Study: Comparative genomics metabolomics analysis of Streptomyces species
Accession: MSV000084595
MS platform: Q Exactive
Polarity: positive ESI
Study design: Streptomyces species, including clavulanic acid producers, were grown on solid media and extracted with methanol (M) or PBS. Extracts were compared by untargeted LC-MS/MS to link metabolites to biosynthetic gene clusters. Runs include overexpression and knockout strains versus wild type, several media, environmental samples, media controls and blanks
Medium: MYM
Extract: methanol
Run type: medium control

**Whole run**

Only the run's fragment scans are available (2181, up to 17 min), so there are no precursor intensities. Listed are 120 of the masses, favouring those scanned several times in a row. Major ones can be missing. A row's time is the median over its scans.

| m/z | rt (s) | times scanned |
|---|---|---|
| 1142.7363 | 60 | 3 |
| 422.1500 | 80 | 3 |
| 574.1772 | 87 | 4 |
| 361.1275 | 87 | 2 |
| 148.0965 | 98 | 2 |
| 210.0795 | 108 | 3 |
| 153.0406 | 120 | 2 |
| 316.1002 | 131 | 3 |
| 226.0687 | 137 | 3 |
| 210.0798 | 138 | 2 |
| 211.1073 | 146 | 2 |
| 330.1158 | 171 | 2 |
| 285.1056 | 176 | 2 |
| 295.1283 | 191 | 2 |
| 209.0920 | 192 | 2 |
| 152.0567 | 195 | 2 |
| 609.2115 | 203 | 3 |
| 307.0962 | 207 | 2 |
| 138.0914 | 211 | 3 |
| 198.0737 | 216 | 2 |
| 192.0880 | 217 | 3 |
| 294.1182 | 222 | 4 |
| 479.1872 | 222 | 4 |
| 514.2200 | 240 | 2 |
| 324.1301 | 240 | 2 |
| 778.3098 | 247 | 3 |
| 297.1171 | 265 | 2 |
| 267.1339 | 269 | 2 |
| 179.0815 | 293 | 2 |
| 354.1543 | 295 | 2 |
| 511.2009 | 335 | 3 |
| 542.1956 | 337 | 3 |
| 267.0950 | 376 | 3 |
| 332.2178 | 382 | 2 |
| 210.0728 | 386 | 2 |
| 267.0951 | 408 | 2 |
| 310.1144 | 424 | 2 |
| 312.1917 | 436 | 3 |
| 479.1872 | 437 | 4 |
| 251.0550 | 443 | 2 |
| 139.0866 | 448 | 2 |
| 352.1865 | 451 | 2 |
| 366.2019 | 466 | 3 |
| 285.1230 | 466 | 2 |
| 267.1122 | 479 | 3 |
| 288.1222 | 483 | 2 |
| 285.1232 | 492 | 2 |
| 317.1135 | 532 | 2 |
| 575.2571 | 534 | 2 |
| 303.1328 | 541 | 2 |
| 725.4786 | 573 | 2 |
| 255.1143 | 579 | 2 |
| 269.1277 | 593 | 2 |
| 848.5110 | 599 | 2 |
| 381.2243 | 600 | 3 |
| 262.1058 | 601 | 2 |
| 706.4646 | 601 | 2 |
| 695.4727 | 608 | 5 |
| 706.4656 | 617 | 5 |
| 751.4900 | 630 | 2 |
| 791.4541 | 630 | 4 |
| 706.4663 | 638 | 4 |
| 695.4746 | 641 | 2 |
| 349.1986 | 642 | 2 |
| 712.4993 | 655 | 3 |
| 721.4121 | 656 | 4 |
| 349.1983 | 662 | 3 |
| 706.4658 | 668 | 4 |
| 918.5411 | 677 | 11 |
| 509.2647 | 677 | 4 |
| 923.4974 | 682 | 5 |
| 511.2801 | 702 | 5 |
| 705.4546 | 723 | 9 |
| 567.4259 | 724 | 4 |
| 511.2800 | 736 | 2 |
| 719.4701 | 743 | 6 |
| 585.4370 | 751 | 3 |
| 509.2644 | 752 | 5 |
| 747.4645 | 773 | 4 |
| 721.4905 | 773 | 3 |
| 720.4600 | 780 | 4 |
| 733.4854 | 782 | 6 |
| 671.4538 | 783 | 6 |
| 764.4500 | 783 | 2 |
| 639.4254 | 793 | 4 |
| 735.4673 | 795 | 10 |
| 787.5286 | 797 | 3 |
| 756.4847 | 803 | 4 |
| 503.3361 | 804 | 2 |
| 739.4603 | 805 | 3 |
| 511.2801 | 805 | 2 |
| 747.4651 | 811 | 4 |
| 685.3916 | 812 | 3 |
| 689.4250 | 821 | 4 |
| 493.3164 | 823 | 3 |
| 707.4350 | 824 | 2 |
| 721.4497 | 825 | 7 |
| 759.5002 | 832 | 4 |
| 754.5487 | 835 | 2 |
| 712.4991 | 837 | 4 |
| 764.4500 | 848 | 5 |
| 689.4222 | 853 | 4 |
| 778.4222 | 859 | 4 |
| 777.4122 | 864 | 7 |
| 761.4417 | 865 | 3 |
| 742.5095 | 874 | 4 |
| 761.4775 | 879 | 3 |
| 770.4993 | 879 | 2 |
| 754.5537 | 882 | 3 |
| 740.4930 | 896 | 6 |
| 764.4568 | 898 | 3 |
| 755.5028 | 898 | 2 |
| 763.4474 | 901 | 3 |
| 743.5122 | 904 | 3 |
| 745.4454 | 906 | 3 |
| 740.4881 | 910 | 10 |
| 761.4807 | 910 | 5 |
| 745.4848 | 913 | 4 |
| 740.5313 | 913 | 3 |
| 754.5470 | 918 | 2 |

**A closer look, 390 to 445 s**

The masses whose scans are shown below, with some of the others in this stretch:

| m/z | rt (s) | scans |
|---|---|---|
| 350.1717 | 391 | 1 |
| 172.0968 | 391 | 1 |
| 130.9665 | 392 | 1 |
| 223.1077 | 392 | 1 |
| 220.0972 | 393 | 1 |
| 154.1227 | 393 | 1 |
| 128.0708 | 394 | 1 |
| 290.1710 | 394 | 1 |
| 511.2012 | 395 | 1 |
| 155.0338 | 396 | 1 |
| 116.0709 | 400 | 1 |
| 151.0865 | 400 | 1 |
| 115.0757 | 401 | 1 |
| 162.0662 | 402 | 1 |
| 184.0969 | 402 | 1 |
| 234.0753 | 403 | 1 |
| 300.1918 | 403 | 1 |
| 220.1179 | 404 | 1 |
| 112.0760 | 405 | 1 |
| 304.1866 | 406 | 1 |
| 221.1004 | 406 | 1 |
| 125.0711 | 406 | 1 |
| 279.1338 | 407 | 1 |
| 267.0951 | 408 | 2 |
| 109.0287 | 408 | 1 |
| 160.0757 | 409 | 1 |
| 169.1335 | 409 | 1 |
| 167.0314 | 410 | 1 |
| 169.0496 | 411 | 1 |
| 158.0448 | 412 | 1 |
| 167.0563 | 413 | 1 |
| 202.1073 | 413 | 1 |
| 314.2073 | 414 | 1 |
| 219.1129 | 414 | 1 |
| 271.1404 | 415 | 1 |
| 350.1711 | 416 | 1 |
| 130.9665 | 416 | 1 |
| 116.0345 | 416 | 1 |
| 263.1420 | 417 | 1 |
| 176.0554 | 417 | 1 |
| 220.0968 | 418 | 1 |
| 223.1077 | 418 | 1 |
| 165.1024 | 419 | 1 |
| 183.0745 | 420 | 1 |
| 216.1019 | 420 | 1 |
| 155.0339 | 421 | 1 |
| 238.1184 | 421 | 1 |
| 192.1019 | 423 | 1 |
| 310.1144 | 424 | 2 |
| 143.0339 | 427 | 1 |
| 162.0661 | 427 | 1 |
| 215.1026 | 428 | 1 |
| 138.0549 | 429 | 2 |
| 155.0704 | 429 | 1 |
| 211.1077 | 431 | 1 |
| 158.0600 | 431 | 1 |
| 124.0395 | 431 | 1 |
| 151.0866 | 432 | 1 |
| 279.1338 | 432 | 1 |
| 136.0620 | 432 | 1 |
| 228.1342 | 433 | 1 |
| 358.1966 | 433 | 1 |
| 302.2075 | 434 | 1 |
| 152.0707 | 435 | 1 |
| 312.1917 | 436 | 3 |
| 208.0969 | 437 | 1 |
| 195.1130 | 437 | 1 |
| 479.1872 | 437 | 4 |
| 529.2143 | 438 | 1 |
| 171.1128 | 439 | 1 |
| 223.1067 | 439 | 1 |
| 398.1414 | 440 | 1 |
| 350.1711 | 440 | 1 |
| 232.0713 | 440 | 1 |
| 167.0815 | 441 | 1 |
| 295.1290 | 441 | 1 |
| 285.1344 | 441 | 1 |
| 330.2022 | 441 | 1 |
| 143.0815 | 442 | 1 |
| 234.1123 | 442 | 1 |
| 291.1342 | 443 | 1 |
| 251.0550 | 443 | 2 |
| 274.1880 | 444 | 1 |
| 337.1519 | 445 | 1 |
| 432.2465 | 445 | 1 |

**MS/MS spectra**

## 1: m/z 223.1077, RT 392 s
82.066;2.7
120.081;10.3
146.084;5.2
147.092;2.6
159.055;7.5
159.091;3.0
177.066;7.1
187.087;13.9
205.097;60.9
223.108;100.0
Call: C11H15N2O3+; most likely C11H14N2O3 as [M+H]+. No structure assigned. Estimated probability 0.85.
Peak assignments: 82.066 C5H8N+; 120.081 C8H10N+; 147.092 C9H11N2+; 159.055 C9H7N2O+; 159.091 C10H11N2+; 177.066 C9H9N2O2+; 187.087 C11H11N2O+; 205.097 C11H13N2O2+; 223.108 C11H15N2O3+ precursor

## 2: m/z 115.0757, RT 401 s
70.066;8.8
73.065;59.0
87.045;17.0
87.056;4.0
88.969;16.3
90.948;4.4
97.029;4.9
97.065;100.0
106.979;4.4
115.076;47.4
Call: C6H11O2+; most likely C6H10O2 as [M+H]+. No structure assigned. Estimated probability 0.98. Likely class: Lactones.
Ranked candidates for C6H10O2 [M+H]+: 5-Hexanolide, CC1CCCC(=O)O1, p=18%; 3-hexenoic acid, CCC=CCC(=O)O, p=8%; Hexane-2,5-dione, CC(=O)CCC(C)=O, p=4%; 4-ethyl-4-methyloxetan-2-one, CCC1(C)CC(=O)O1, p=3%; Gamma-Caprolactone, CCC1CCC(=O)O1, p=3%; other, p=64%
Peak assignments: 73.065 C4H9O+; 87.045 C4H7O2+; 97.065 C6H9O+; 115.076 C6H11O2+ precursor

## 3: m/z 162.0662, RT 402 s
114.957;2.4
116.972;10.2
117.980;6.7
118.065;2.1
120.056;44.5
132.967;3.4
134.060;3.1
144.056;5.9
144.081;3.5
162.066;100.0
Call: C8H8N3O+; most likely C8H7N3O as [M+H]+. No structure assigned. Estimated probability 0.86.
Peak assignments: 120.056 C6H6N3+; 144.056 C8H6N3+; 162.066 C8H8N3O+ precursor

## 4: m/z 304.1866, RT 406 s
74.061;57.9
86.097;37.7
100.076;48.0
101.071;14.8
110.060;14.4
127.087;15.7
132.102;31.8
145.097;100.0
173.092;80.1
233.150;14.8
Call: C13H26N3O5+; most likely C13H25N3O5 as [M+H]+. No structure assigned. Estimated probability 1.00.
Ranked candidates for C13H25N3O5 [M+H]+: Ala-Thr-Leu, CC(C)CC(NC(=O)C(NC(=O)C(C)N)C(C)O)C(=O)O, p=11%; Thr-Ala-Leu, CC(C)CC(NC(=O)C(C)NC(=O)C(N)C(C)O)C(=O)O, p=6%; Ala-Thr-Ile, CCC(C)C(NC(=O)C(NC(=O)C(C)N)C(C)O)C(=O)O, p=4%; other, p=79%
Peak assignments: 74.061 C3H8NO+; 86.097 C5H12N+; 100.076 C5H10NO+; 101.071 C4H9N2O+; 110.060 C6H8NO+; 127.087 C6H11N2O+; 132.102 C6H14NO2+; 145.097 C6H13N2O2+; 173.092 C7H13N2O3+; 233.150 C10H21N2O4+

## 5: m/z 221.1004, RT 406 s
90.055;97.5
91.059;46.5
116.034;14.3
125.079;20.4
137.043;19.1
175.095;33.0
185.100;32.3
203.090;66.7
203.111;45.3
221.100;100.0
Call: Ion formula C12H14NO3+; adduct and structure open. The selected precursor is its M+1 isotope peak.

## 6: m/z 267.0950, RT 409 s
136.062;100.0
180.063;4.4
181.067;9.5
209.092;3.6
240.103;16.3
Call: C10H16N2NaO5+; most likely C10H16N2O5 as [M+Na]+. No structure assigned. Another ion of the same compound would help confirm this. Estimated probability 0.87.
Peak assignments: 180.063 C7H11NNaO3+

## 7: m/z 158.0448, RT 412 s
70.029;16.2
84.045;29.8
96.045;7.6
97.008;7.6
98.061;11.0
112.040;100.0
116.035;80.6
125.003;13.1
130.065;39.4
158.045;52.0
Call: Ion formula C6H8NO4+; adduct and structure open. Estimated probability 0.99.
Ranked candidates: 3-hydroxy-2-(2-oxopropanoylamino)propanoic acid, CC(=O)C(=O)NC(CO)C(=O)O as [M+H-H2O]+, p=8%; 2-(ethynylamino)butanedioic acid, C#CNC(CC(=O)O)C(=O)O as [M+H]+, p=8%; Clavam-2-carboxylate, O=C(O)C1CN2C(=O)CC2O1 as [M+H]+, p=4%; other, p=80%
Peak assignments: 70.029 C3H4NO+; 84.045 C4H6NO+; 96.045 C5H6NO+; 112.040 C5H6NO2+; 116.035 C4H6NO3+; 158.045 C6H8NO4+ precursor

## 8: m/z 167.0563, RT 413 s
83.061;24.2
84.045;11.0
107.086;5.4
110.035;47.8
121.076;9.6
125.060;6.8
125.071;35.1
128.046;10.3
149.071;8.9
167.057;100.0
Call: C6H7N4O2+; most likely C6H6N4O2 as [M+H]+. No structure assigned. Estimated probability 0.97.
Ranked candidates for C6H6N4O2 [M+H]+: 1-Methylxanthine, Cn1c(=O)[nH]c2nc[nH]c2c1=O, p=25%; 3-imino-5-methylpyrrolo[3,4-c]pyrazole-4,6-diol, Cn1c(O)c2c(c1O)C(=N)N=N2, p=3%; other, p=72%
Peak assignments: 83.061 C4H7N2+; 84.045 C4H6NO+; 110.035 C4H4N3O+; 128.046 C4H6N3O2+; 167.057 C6H7N4O2+ precursor

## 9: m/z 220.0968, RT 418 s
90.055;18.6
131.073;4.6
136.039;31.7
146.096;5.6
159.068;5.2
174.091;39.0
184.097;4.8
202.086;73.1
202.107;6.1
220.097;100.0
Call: Ion formula C12H14NO3+; adduct and structure open. Estimated probability 1.00.
Peak assignments: 90.055 C3H8NO2+; 136.039 C7H6NO2+; 146.096 C10H12N+; 174.091 C11H12NO+; 202.086 C12H12NO2+; 220.097 C12H14NO3+ precursor

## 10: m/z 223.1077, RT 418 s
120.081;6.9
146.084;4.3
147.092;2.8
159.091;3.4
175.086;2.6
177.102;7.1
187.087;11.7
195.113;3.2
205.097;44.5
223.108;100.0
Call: C11H15N2O3+; most likely C11H14N2O3 as [M+H]+. No structure assigned. Estimated probability 0.84.
Peak assignments: 120.081 C8H10N+; 147.092 C9H11N2+; 159.091 C10H11N2+; 175.086 C10H11N2O+; 177.102 C10H13N2O+; 187.087 C11H11N2O+; 195.113 C10H15N2O2+; 205.097 C11H13N2O2+; 223.108 C11H15N2O3+ precursor

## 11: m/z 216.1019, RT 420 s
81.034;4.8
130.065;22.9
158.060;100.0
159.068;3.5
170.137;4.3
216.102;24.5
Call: C13H14NO2+; most likely C13H13NO2 as [M+H]+. No structure assigned. Estimated probability 0.97.
Peak assignments: 81.034 C5H5O+; 130.065 C9H8N+; 158.060 C10H8NO+; 216.102 C13H14NO2+ precursor

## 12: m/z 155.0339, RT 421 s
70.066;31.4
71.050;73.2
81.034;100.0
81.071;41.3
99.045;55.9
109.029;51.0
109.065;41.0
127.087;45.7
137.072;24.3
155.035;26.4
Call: Mass differences fit CH2O2 to 109.029, C2H2O3 to 81.034. Fragments with one fitting formula: 109.029 C6H5O2+, 99.045 C5H7O2+, 81.034 C5H5O+.

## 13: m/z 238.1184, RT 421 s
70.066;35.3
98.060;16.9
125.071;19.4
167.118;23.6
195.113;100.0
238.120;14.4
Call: Ion formula C11H16N3O3+; adduct and structure open. Estimated probability 0.91.
Peak assignments: 70.066 C4H8N+; 98.060 C5H8NO+; 125.071 C6H9N2O+; 167.118 C9H15N2O+; 195.113 C10H15N2O2+; 238.120 C11H16N3O3+ precursor

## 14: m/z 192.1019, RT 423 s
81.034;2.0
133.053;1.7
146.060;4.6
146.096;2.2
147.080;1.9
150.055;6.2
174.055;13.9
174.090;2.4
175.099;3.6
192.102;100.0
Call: Ion formula C11H14NO2+; adduct and structure open. Estimated probability 0.98.
Peak assignments: 81.034 C5H5O+; 133.053 C8H7NO+•; 146.060 C9H8NO+; 146.096 C10H12N+; 147.080 C10H11O+; 150.055 C8H8NO2+; 175.099 C11H13NO+•; 192.102 C11H14NO2+ precursor

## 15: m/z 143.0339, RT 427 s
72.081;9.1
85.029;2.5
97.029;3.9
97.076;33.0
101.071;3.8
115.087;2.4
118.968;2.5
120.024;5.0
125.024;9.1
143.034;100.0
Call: C6H7O4+; most likely C6H6O4 as [M+H]+. No structure assigned.

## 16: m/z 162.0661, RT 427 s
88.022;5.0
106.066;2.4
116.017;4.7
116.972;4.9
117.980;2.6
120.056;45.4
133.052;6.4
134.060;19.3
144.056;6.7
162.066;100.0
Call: C8H8N3O+; most likely C8H7N3O as [M+H]+. No structure assigned. Estimated probability 0.95.
Peak assignments: 106.066 C7H8N+; 120.056 C6H6N3+; 144.056 C8H6N3+; 162.066 C8H8N3O+ precursor

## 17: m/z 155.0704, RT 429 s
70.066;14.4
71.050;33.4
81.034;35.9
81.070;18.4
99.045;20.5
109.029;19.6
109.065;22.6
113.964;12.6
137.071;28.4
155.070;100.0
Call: Mass differences fit CH2O2 to 109.065, C2H6O to 109.029, C2H2O3 to 81.070. Fragments with one fitting formula: 109.065 C7H9O+, 109.029 C6H5O2+, 99.045 C5H7O2+, 81.070 C6H9+, 81.034 C5H5O+.

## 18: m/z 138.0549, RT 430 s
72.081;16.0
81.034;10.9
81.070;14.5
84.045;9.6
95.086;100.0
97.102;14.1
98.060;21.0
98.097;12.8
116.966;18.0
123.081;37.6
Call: Tentative composition C7H8NO2+. Some main peaks are unassigned, so the spectrum may be mixed.

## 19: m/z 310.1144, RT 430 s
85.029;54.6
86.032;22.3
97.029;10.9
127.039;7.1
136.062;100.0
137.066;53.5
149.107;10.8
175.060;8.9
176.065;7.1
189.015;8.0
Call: C12H16N5O5+; most likely C12H15N5O5 as [M+H]+. No structure assigned. Estimated probability 0.98.
Ranked candidates for C12H15N5O5 [M+H]+: CC(=O)OC1C(O)C(CO)OC1n1cnc2c(N)ncnc21, p=17%; CC(=O)OC1C(CO)OC(n2cnc3c(N)ncnc32)C1O, p=14%; other, p=69%
Peak assignments: 85.029 C4H5O2+; 97.029 C5H5O2+; 127.039 C6H7O3+; 136.062 C5H6N5+; 149.107 C9H13N2+; 175.060 C7H11O5+

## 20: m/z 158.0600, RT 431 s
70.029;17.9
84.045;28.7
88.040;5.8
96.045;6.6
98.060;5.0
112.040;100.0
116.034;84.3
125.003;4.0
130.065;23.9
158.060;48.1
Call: Tentative composition C10H8NO+. Some main peaks are unassigned, so the spectrum may be mixed.

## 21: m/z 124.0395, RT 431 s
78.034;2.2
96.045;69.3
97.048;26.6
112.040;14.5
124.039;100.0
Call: C6H6NO2+; most likely C6H5NO2 as [M+H]+. No structure assigned. Estimated probability 0.96.
Peak assignments: 96.045 C5H6NO+; 124.039 C6H6NO2+ precursor

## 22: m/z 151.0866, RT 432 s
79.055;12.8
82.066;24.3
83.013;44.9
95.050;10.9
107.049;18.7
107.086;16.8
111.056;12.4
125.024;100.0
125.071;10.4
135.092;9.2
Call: Tentative composition C8H11N2O+. Some main peaks are unassigned, so the spectrum may be mixed.

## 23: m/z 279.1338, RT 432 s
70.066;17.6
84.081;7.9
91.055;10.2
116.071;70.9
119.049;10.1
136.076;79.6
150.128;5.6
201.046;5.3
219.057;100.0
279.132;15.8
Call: Likely tyrosyl-proline, NC(Cc1ccc(O)cc1)C(=O)N1CCCC1C(=O)O or a close isomer (C14H18N2O4, [M+H]+). Estimated probability 0.70.
Peak assignments: 70.066 C4H8N+; 84.081 C5H10N+; 91.055 C7H7+; 116.071 C5H10NO2+; 119.049 C8H7O+; 136.076 C8H10NO+; 150.128 C10H16N+; 279.132 C14H19N2O4+ precursor

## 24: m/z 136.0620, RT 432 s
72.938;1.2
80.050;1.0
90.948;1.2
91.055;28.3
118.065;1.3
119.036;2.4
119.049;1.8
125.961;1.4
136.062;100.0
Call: Ion formula C5H6N5+; adduct and structure open.

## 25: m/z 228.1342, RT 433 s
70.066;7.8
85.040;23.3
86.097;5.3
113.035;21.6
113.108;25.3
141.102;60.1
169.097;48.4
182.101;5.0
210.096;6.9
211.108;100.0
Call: Ion formula C10H18N3O3+; adduct and structure open. Possibly formed in the source. Estimated probability 1.00.
Peak assignments: 70.066 C4H8N+; 85.040 C3H5N2O+; 86.097 C5H12N+; 113.035 C4H5N2O2+; 113.108 C6H13N2+; 141.102 C7H13N2O+; 169.097 C8H13N2O2+; 211.108 C10H15N2O3+

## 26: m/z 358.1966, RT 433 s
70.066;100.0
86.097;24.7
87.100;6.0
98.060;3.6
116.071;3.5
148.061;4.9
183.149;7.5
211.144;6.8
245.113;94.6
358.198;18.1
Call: Tentatively Ile-Pro-Glu, CCC(C)C(N)C(=O)N1CCCC1C(=O)NC(CCC(=O)O)C(=O)O or a related isomer (C16H27N3O6, [M+H]+). Estimated probability 0.53.
Ranked candidates for C16H27N3O6 [M+H]+: Ile-Pro-Glu, CCC(C)C(N)C(=O)N1CCCC1C(=O)NC(CCC(=O)O)C(=O)O, p=13%; Leu-Pro-Glu, CC(C)CC(N)C(=O)N1CCCC1C(=O)NC(CCC(=O)O)C(=O)O, p=10%; other, p=77%
Peak assignments: 70.066 C4H8N+; 86.097 C5H12N+; 148.061 C5H10NO4+; 183.149 C10H19N2O+; 211.144 C11H19N2O2+; 245.113 C10H17N2O5+; 358.198 C16H28N3O6+ precursor

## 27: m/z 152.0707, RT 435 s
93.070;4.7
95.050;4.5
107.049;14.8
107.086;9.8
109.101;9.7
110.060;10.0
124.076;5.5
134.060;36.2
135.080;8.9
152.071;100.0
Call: Level 3: related to the [M+H-H2O]+ ion of 3,4-dihydroxyphenylglycol, OCC(O)c1ccc(O)c(O)c1, with +HN -O (-0.9840 Da). 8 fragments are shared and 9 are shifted. That gives C8H10NO2+. The link is tentative.
Peak assignments: 93.070 C7H9+; 95.050 C6H7O+; 107.049 C7H7O+; 110.060 C6H8NO+; 124.076 C7H10NO+; 134.060 C8H8NO+; 152.071 C8H10NO2+ precursor

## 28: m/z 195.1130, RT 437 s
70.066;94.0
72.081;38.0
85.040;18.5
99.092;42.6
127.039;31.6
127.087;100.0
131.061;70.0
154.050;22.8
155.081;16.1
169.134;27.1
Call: Tentative composition C10H15N2O2+. Estimated probability 0.65.
Peak assignments: 70.066 C4H8N+; 72.081 C4H10N+; 85.040 C3H5N2O+; 99.092 C5H11N2+; 127.087 C6H11N2O+; 131.061 C8H7N2+; 155.081 C7H11N2O2+

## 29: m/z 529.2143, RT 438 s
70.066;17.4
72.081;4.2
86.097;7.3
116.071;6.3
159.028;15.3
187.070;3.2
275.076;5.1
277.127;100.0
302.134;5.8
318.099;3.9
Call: Fragments with one fitting formula: 116.071 C5H10NO2+, 86.097 C5H12N+.

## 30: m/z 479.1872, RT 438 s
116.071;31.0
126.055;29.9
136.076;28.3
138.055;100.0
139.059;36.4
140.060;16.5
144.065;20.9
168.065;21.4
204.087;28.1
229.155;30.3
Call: Likely (NAG)(NAM)-None, CC(=O)NC1C(OC2C(CO)OC(O)C(NC(C)=O)C2OC(C)C(=O)O)OC(CO)C(O)C1O or a close isomer (C19H32N2O13, [M+H-H2O]+). Estimated probability 0.75. Likely class: Organooxygen compounds.
Ranked candidates: (NAG)(NAM)-None, CC(=O)NC1C(OC2C(CO)OC(O)C(NC(C)=O)C2OC(C)C(=O)O)OC(CO)C(O)C1O as [M+H-H2O]+, p=7%; (NAG)(anNAM)-None, CC(=O)NC1C(OC2C3COC(O3)C(NC(C)=O)C2OC(C)C(=O)O)OC(CO)C(O)C1O as [M+H]+, p=4%; other, p=89%
Peak assignments: 116.071 C5H10NO2+; 126.055 C6H8NO2+; 136.076 C8H10NO+; 138.055 C7H8NO2+; 144.065 C6H10NO3+; 168.065 C8H10NO3+; 204.087 C8H14NO5+; 229.155 C11H21N2O3+

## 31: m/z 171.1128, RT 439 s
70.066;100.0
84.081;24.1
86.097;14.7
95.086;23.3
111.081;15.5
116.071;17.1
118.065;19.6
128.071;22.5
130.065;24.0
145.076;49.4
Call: C8H15N2O2+; most likely C8H14N2O2 as [M+H]+. No structure assigned. Estimated probability 0.85.
Peak assignments: 70.066 C4H8N+; 84.081 C5H10N+; 86.097 C5H12N+; 95.086 C7H11+; 111.081 C7H11O+; 116.071 C5H10NO2+; 118.065 C8H8N+; 128.071 C6H10NO2+

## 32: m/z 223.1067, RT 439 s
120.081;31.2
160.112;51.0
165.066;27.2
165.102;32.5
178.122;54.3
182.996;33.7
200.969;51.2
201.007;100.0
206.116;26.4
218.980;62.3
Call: Fragments with one fitting formula: 165.102 C9H13N2O+, 160.112 C11H14N+, 120.081 C8H10N+. Commonly read as 120.081 (phenylalanine immonium), though other structures fit.

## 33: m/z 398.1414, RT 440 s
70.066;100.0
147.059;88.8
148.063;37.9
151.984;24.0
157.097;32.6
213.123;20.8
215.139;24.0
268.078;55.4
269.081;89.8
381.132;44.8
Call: Fragments with one fitting formula: 157.097 C7H13N2O2+.

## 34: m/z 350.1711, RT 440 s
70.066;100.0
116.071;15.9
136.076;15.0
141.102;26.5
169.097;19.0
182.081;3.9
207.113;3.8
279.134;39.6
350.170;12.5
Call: Likely Ala-Pro-Tyr, CC(N)C(=O)N1CCCC1C(=O)NC(Cc1ccc(O)cc1)C(=O)O or a close isomer (C17H23N3O5, [M+H]+). Estimated probability 0.74.
Peak assignments: 70.066 C4H8N+; 116.071 C5H10NO2+; 136.076 C8H10NO+; 141.102 C7H13N2O+; 169.097 C8H13N2O2+; 279.134 C14H19N2O4+; 350.170 C17H24N3O5+ precursor

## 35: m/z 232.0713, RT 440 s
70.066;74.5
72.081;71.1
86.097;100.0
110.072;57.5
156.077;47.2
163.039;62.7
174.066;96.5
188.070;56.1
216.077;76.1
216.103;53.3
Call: Fragments with one fitting formula: 156.077 C6H10N3O2+, 110.072 C5H8N3+. Commonly read as 110.072 (histidine immonium), though other structures fit.

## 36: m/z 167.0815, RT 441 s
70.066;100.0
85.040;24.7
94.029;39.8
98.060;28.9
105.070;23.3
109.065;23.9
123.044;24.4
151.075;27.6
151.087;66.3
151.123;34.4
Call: C8H11N2O2+; most likely C8H10N2O2 as [M+H]+. No structure assigned. Estimated probability 0.78.
Peak assignments: 70.066 C4H8N+; 85.040 C3H5N2O+; 94.029 C5H4NO+; 98.060 C5H8NO+; 109.065 C7H9O+; 123.044 C7H7O2+

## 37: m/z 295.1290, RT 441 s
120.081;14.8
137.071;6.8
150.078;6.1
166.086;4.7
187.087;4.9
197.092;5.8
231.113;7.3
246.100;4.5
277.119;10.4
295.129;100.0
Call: C14H19N2O5+; most likely C14H18N2O5 as [M+H]+. No structure assigned. Estimated probability 0.73.
Peak assignments: 120.081 C8H10N+; 137.071 C7H9N2O+; 166.086 C9H12NO2+; 187.087 C11H11N2O+; 197.092 C9H13N2O3+; 231.113 C13H15N2O2+; 246.100 C13H14N2O3+•; 277.119 C14H17N2O4+; 295.129 C14H19N2O5+ precursor

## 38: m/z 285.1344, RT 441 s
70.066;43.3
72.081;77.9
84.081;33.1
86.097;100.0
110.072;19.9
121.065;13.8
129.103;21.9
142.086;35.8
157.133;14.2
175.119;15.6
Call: Tentatively CYCLO(-HIS-PHE), O=C1NC(Cc2cnc[nH]2)C(=O)NC1Cc1ccccc1 or a related isomer (C15H16N4O2, [M+H]+). A better scan would help confirm this. Estimated probability 0.62.
Peak assignments: 70.066 C4H8N+; 72.081 C4H10N+; 84.081 C5H10N+; 86.097 C5H12N+; 110.072 C5H8N3+; 121.065 C8H9O+; 142.086 C7H12NO2+

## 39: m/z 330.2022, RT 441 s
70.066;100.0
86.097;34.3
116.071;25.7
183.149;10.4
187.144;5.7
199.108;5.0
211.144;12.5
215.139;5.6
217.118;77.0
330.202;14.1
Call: Tentatively Ile-Pro-Thr, CCC(C)C(N)C(=O)N1CCCC1C(=O)NC(C(=O)O)C(C)O or a related isomer (C15H27N3O5, [M+H]+). Estimated probability 0.61.
Peak assignments: 70.066 C4H8N+; 86.097 C5H12N+; 116.071 C5H10NO2+; 183.149 C10H19N2O+; 187.144 C9H19N2O2+; 199.108 C9H15N2O3+; 211.144 C11H19N2O2+; 215.139 C10H19N2O3+; 217.118 C9H17N2O4+; 330.202 C15H28N3O5+ precursor

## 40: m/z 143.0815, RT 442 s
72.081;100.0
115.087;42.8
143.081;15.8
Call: C6H11N2O2+; most likely C6H10N2O2 as [M+H]+. No structure assigned. Estimated probability 0.78.
Peak assignments: 72.081 C4H10N+; 115.087 C5H11N2O+; 143.081 C6H11N2O2+ precursor

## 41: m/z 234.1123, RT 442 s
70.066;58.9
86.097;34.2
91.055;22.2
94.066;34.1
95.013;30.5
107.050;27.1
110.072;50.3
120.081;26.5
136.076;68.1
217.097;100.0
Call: Tentative composition C13H16NO3+. Another ion of the same compound would help confirm this. Estimated probability 0.73.
Peak assignments: 70.066 C4H8N+; 86.097 C5H12N+; 91.055 C7H7+; 94.066 C6H8N+; 95.013 C5H3O2+; 107.050 C7H7O+; 120.081 C8H10N+; 136.076 C8H10NO+

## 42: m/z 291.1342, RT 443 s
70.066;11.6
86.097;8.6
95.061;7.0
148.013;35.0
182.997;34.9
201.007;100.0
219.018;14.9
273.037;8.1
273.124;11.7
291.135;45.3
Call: Mass differences fit H2O to 273.124. Fragments with one fitting formula: 95.061 C5H7N2+, 86.097 C5H12N+.

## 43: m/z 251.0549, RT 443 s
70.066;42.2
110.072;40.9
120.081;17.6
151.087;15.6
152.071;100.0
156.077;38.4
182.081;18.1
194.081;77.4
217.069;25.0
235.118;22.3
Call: Mass differences fit H2S to 217.069. Fragments with one fitting formula: 156.077 C6H10N3O2+, 110.072 C5H8N3+. Commonly read as 110.072 (histidine immonium), though other structures fit.

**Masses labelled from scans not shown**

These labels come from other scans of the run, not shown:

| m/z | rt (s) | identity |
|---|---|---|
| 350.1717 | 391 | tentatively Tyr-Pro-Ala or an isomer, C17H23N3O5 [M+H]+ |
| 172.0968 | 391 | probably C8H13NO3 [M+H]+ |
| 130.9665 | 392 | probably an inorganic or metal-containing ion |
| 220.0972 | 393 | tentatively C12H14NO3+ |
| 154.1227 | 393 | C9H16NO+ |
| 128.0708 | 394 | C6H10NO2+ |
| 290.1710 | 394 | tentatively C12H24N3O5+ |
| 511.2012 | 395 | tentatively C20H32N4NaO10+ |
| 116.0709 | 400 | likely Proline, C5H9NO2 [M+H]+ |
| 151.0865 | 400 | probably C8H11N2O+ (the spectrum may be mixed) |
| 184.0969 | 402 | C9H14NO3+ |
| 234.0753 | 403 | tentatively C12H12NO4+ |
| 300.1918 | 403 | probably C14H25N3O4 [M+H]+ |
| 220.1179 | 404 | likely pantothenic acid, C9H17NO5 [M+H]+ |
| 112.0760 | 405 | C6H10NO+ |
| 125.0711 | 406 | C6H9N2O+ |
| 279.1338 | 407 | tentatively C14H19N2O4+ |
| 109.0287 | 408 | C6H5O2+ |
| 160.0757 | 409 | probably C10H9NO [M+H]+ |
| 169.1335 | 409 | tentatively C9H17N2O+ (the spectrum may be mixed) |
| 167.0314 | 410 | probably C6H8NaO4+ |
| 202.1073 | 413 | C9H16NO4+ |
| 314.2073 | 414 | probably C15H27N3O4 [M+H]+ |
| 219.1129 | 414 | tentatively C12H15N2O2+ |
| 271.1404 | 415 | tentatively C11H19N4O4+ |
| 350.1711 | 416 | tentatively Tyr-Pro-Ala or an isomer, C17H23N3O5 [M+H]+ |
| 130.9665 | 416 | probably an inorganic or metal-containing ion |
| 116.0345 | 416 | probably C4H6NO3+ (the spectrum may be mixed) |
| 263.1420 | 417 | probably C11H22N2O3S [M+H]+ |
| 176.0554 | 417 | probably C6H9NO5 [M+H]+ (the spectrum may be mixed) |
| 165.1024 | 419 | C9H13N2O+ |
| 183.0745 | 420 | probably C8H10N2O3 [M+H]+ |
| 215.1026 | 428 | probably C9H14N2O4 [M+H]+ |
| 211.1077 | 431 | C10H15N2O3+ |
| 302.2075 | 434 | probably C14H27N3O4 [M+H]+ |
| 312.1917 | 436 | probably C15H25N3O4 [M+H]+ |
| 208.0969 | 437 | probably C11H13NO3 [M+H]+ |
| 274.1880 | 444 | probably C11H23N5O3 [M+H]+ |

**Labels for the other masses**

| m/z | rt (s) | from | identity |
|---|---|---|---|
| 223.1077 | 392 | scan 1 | probably C11H14N2O3 [M+H]+ |
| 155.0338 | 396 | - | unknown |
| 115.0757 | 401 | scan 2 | probably C6H10O2 [M+H]+ |
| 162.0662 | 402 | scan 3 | probably C8H7N3O [M+H]+ |
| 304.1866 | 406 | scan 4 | probably C13H25N3O5 [M+H]+ |
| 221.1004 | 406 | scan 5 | perhaps an isotope peak of C12H14NO3+ |
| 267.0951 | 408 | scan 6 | probably C10H16N2O5 [M+Na]+ |
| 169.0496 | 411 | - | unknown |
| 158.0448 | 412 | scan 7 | C6H8NO4+ |
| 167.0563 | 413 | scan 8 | probably C6H6N4O2 [M+H]+ |
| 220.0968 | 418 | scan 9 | C12H14NO3+ |
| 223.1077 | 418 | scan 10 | probably C11H14N2O3 [M+H]+ |
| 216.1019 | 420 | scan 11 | probably C13H13NO2 [M+H]+ |
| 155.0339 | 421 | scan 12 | unknown |
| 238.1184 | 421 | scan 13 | C11H16N3O3+ |
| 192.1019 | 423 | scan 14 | C11H14NO2+ |
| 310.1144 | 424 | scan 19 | probably C12H15N5O5 [M+H]+ |
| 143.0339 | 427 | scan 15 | probably C6H6O4 [M+H]+ |
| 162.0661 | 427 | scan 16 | probably C8H7N3O [M+H]+ |
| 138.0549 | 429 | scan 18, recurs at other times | tentatively C7H8NO2+ (the spectrum may be mixed) (perhaps background, or a peak's tail) |
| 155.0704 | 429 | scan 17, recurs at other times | unknown (perhaps background, or a peak's tail) |
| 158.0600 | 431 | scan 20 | tentatively C10H8NO+ (the spectrum may be mixed) |
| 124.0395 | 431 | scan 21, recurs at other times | probably C6H5NO2 [M+H]+ (perhaps background, or a peak's tail) |
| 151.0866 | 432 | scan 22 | tentatively C8H11N2O+ (the spectrum may be mixed) |
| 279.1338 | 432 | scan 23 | likely tyrosyl-proline or an isomer, C14H18N2O4 [M+H]+ |
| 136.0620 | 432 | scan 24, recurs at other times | probably C5H6N5+ (perhaps background, or a peak's tail) |
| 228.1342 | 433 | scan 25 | C10H18N3O3+ |
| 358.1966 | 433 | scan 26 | tentatively Ile-Pro-Glu or an isomer, C16H27N3O6 [M+H]+ |
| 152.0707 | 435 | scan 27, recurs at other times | C8H10NO2+ (perhaps background, or a peak's tail) |
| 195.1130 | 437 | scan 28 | tentatively C10H15N2O2+ |
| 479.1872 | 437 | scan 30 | likely (NAG)(NAM)-None or an isomer, C19H32N2O13 [M+H-H2O]+ |
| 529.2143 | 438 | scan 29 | unknown |
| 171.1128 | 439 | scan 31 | probably C8H14N2O2 [M+H]+ |
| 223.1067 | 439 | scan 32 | unknown |
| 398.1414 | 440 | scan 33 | unknown |
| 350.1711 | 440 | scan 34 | likely Ala-Pro-Tyr or an isomer, C17H23N3O5 [M+H]+ |
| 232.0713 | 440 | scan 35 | unknown |
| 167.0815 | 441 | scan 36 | probably C8H10N2O2 [M+H]+ |
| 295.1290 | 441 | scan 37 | probably C14H18N2O5 [M+H]+ |
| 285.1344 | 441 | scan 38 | tentatively CYCLO(-HIS-PHE) or an isomer, C15H16N4O2 [M+H]+ |
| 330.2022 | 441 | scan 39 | tentatively Ile-Pro-Thr or an isomer, C15H27N3O5 [M+H]+ |
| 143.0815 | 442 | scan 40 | probably C6H10N2O2 [M+H]+ |
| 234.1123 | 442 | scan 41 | tentatively C13H16NO3+ |
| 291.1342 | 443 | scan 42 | unknown |
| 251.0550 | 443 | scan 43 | unknown |
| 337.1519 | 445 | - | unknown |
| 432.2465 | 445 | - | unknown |